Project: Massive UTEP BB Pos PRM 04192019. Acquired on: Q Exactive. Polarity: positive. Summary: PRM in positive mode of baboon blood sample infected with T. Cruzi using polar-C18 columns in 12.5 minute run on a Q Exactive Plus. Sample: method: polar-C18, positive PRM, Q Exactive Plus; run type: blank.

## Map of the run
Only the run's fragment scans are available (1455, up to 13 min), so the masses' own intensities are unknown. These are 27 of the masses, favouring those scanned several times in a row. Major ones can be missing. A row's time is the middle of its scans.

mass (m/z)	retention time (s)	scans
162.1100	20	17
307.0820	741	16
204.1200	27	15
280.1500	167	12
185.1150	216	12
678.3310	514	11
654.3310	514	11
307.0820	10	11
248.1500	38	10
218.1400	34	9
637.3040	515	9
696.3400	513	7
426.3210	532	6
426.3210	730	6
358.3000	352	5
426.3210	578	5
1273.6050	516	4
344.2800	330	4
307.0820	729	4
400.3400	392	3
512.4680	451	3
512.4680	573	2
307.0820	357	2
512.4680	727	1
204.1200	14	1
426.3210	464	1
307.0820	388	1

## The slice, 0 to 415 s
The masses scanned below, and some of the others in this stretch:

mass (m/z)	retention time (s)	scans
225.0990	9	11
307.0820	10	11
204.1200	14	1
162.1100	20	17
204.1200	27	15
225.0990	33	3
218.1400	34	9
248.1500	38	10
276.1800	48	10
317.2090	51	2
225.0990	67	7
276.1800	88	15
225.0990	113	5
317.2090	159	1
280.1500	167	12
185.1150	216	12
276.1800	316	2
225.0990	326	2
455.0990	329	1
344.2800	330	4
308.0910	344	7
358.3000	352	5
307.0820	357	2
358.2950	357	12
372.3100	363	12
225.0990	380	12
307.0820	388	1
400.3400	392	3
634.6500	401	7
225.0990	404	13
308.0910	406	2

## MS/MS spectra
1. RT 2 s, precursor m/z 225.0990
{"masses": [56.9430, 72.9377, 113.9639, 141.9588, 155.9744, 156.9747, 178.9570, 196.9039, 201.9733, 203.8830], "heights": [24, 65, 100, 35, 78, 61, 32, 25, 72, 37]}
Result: Reads as inorganic or metal-containing ion.

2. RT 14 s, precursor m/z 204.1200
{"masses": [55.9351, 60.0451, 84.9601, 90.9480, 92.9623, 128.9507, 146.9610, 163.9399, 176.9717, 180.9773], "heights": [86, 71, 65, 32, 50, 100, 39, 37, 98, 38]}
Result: Reads as inorganic or metal-containing ion.

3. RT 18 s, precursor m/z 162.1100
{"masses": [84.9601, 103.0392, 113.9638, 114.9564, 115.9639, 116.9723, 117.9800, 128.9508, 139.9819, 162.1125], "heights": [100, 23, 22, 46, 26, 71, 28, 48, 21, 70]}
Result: Reads as inorganic or metal-containing ion.

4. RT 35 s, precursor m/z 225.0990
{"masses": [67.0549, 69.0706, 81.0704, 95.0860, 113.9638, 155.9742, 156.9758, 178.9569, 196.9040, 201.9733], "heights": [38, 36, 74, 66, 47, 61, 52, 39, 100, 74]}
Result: Reads as inorganic or metal-containing ion. A better scan would help confirm this.

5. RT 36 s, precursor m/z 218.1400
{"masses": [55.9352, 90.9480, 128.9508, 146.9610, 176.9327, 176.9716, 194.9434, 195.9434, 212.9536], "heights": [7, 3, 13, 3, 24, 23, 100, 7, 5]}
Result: Best ion formula, uncertain: C10H20NO4+. A better scan would help confirm this. Some main peaks are unassigned, so the spectrum may be mixed.

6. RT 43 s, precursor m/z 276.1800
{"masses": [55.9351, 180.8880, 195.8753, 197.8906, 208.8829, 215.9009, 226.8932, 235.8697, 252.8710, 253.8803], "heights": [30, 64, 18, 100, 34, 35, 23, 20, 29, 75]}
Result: Reads as inorganic or metal-containing ion.

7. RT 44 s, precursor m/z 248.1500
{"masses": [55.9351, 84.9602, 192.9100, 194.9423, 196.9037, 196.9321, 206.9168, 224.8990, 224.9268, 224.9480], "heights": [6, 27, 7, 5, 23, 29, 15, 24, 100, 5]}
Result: Reads as inorganic or metal-containing ion.

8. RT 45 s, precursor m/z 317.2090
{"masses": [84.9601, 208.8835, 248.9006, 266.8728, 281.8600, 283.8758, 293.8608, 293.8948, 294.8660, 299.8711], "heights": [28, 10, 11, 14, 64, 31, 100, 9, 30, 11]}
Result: Best ion formula, uncertain: C15H29N2O5+. A better scan would help confirm this. Some main peaks are unassigned, so the spectrum may be mixed.

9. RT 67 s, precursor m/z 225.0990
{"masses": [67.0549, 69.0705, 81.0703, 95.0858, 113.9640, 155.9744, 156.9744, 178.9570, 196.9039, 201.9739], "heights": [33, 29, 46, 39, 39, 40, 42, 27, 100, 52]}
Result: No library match. Formula: undetermined.

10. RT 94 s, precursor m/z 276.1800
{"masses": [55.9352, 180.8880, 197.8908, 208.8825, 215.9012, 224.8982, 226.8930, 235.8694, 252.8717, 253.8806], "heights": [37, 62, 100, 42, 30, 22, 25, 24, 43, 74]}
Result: Reads as inorganic or metal-containing ion.

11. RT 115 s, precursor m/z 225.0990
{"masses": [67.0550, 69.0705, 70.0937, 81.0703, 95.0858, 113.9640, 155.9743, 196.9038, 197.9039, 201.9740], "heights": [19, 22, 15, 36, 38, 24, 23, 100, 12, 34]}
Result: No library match. Formula: undetermined.

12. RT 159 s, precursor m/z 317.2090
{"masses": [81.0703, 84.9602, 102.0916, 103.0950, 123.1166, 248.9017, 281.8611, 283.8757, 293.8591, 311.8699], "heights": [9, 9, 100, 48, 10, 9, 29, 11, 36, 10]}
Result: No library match. Formula: undetermined.

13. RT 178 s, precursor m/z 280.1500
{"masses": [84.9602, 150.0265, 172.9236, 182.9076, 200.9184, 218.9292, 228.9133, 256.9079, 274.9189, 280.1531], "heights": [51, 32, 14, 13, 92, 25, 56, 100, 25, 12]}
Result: Reads as inorganic or metal-containing ion.

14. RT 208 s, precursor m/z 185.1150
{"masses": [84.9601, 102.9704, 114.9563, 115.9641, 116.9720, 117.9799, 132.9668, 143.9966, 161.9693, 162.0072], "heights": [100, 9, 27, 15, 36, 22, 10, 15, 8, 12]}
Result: Reads as inorganic or metal-containing ion.

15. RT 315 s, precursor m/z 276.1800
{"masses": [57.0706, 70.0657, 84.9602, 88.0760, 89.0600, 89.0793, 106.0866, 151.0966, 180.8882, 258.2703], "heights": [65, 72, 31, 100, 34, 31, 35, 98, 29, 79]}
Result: Best ion formula, uncertain: C13H26NO5+. A better scan would help confirm this.
Assigned peaks:
57.0706 C4H9+
89.0600 C4H9O2+
151.0966 C6H15O4+

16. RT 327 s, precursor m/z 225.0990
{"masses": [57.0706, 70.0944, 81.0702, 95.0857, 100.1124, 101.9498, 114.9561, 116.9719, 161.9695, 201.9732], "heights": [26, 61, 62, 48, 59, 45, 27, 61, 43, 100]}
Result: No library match. Formula: undetermined.

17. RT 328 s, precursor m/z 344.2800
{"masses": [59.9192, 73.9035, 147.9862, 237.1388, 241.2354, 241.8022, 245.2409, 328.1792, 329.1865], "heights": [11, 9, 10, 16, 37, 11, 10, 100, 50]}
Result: Ion formula C19H38NO4+; adduct and structure open. A better scan would help confirm this.

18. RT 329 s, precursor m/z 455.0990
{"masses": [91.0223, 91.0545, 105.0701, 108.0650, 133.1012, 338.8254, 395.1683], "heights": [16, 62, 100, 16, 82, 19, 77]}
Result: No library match. Formula: undetermined.

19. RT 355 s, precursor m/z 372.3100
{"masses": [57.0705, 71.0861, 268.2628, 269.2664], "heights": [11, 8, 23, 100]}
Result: Best ion formula, uncertain: C21H42NO4+. A better scan would help confirm this.

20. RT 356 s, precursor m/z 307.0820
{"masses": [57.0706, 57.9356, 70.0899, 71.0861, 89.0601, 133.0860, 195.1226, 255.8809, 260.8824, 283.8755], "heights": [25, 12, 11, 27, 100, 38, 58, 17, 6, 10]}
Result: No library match. Formula: undetermined.

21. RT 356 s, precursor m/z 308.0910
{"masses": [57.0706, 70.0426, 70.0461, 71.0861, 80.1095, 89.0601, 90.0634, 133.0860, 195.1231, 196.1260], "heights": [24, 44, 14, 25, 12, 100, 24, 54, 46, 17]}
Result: Best ion formula, uncertain: C16H15NNaO4+. Another ion of the same compound would help confirm this.

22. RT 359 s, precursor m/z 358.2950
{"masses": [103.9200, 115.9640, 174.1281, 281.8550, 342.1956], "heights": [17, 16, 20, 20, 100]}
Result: Best ion formula, uncertain: C20H40NO4+. A better scan would help confirm this.

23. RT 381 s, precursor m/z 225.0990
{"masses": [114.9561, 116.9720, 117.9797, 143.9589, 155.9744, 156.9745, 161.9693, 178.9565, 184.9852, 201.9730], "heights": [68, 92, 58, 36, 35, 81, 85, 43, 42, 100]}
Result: Reads as inorganic or metal-containing ion. A better scan would help confirm this.

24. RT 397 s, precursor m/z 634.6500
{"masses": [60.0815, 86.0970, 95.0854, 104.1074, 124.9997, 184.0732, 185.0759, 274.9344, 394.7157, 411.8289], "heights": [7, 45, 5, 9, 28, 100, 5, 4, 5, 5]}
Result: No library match. Formula: undetermined.

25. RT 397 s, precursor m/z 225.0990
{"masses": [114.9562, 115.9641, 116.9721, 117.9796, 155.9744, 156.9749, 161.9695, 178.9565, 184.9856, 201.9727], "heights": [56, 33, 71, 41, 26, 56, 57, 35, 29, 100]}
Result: Reads as inorganic or metal-containing ion.

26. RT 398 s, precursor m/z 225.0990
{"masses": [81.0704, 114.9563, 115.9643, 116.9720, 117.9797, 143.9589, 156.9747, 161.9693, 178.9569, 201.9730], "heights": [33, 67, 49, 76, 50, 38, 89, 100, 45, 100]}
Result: Reads as inorganic or metal-containing ion.

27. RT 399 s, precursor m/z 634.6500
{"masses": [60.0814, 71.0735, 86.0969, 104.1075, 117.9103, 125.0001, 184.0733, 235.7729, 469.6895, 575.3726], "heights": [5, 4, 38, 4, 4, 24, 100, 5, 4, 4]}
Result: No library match. Formula: undetermined.

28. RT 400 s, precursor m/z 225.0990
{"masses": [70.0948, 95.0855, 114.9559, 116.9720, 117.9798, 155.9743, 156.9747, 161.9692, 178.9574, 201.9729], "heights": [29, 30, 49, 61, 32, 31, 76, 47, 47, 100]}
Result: Reads as inorganic or metal-containing ion.

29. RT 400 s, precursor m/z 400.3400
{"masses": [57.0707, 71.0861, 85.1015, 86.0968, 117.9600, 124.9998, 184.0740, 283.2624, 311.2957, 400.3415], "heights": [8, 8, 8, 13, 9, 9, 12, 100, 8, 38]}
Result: Best ion formula, uncertain: C23H46NO4+. A better scan would help confirm this.
Assigned peaks:
57.0707 C4H9+
71.0861 C5H11+
85.1015 C6H13+
86.0968 C5H12N+
283.2624 C18H35O2+
311.2957 C20H39O2+ (loss of C3H7NO2)
400.3415 C23H46NO4+ (precursor)

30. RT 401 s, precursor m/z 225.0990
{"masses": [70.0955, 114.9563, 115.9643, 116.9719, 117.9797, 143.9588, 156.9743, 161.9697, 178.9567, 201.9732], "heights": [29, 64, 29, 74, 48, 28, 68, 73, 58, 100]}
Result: Reads as inorganic or metal-containing ion.

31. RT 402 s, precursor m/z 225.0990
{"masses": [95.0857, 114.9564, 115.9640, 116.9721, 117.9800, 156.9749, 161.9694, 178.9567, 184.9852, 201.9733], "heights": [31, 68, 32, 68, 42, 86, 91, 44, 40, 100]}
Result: Reads as inorganic or metal-containing ion. A better scan would help confirm this.

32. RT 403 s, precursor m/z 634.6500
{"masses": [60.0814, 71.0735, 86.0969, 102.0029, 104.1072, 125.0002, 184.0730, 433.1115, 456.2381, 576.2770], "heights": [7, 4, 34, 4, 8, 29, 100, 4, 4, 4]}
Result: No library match. Formula: undetermined.

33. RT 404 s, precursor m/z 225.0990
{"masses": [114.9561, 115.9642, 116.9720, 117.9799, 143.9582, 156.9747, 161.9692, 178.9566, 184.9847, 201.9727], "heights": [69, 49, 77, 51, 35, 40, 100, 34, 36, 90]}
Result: Reads as inorganic or metal-containing ion. A better scan would help confirm this.

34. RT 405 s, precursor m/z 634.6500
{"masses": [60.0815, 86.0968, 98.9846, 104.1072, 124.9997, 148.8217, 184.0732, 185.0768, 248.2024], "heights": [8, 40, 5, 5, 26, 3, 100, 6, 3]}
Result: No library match. Formula: undetermined.

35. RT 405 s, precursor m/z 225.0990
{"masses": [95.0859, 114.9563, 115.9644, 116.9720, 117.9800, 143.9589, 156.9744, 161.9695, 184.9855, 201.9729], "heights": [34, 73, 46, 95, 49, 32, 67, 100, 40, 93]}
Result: Reads as inorganic or metal-containing ion. A better scan would help confirm this.

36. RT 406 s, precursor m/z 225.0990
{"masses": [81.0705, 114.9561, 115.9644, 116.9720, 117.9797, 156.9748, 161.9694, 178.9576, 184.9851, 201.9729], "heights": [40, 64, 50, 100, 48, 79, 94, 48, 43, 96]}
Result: Reads as inorganic or metal-containing ion. A better scan would help confirm this.

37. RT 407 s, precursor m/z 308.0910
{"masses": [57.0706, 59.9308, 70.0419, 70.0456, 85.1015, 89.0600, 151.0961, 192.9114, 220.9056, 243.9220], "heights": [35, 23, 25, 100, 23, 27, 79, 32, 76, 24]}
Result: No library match. Formula: undetermined.

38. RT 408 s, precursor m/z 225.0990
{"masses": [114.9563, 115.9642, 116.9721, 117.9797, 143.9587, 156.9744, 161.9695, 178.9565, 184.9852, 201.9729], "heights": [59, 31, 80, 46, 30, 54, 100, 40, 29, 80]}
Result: Reads as inorganic or metal-containing ion. A better scan would help confirm this.

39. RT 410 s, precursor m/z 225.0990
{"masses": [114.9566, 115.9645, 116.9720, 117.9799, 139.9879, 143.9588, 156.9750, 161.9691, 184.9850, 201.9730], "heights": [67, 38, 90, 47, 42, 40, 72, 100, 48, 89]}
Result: Reads as inorganic or metal-containing ion.

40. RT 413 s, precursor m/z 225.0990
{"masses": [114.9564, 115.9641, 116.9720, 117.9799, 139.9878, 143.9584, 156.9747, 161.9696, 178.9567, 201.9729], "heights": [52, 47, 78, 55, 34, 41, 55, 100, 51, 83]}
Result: Reads as inorganic or metal-containing ion. A better scan would help confirm this.

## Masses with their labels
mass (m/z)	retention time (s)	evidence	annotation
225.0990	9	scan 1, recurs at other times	probably an inorganic or metal-containing ion (perhaps background, or a peak's tail)
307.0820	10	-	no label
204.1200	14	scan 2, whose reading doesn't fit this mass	no label
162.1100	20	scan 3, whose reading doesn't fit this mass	no label
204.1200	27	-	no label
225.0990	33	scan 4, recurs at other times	probably an inorganic or metal-containing ion (perhaps background, or a peak's tail)
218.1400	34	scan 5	tentatively C10H20NO4+ (the spectrum may be mixed)
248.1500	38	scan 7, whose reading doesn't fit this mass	no label
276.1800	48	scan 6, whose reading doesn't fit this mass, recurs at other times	no label (perhaps background, or a peak's tail)
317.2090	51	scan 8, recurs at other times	tentatively C15H29N2O5+ (the spectrum may be mixed) (perhaps background, or a peak's tail)
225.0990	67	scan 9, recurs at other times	no label (perhaps background, or a peak's tail)
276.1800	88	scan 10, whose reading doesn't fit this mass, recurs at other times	no label (perhaps background, or a peak's tail)
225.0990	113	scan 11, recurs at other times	no label (perhaps background, or a peak's tail)
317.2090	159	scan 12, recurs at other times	no label (perhaps background, or a peak's tail)
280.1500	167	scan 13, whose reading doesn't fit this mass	no label
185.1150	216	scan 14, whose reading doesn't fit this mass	no label
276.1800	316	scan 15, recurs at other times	tentatively C13H26NO5+ (perhaps background, or a peak's tail)
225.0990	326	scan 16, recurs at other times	no label (perhaps background, or a peak's tail)
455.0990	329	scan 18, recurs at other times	no label (perhaps background, or a peak's tail)
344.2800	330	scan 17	probably C19H38NO4+
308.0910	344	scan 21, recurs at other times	tentatively C16H15NNaO4+ (perhaps background, or a peak's tail)
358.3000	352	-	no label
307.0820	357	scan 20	no label
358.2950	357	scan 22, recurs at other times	tentatively C20H40NO4+ (perhaps background, or a peak's tail)
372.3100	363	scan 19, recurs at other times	tentatively C21H42NO4+ (perhaps background, or a peak's tail)
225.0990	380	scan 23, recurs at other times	probably an inorganic or metal-containing ion (perhaps background, or a peak's tail)
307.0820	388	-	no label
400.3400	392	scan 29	tentatively C23H46NO4+
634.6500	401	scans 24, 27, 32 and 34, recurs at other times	no label (perhaps background, or a peak's tail)
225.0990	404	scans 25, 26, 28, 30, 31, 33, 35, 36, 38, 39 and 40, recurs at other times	probably an inorganic or metal-containing ion (perhaps background, or a peak's tail)
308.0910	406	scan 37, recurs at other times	no label (perhaps background, or a peak's tail)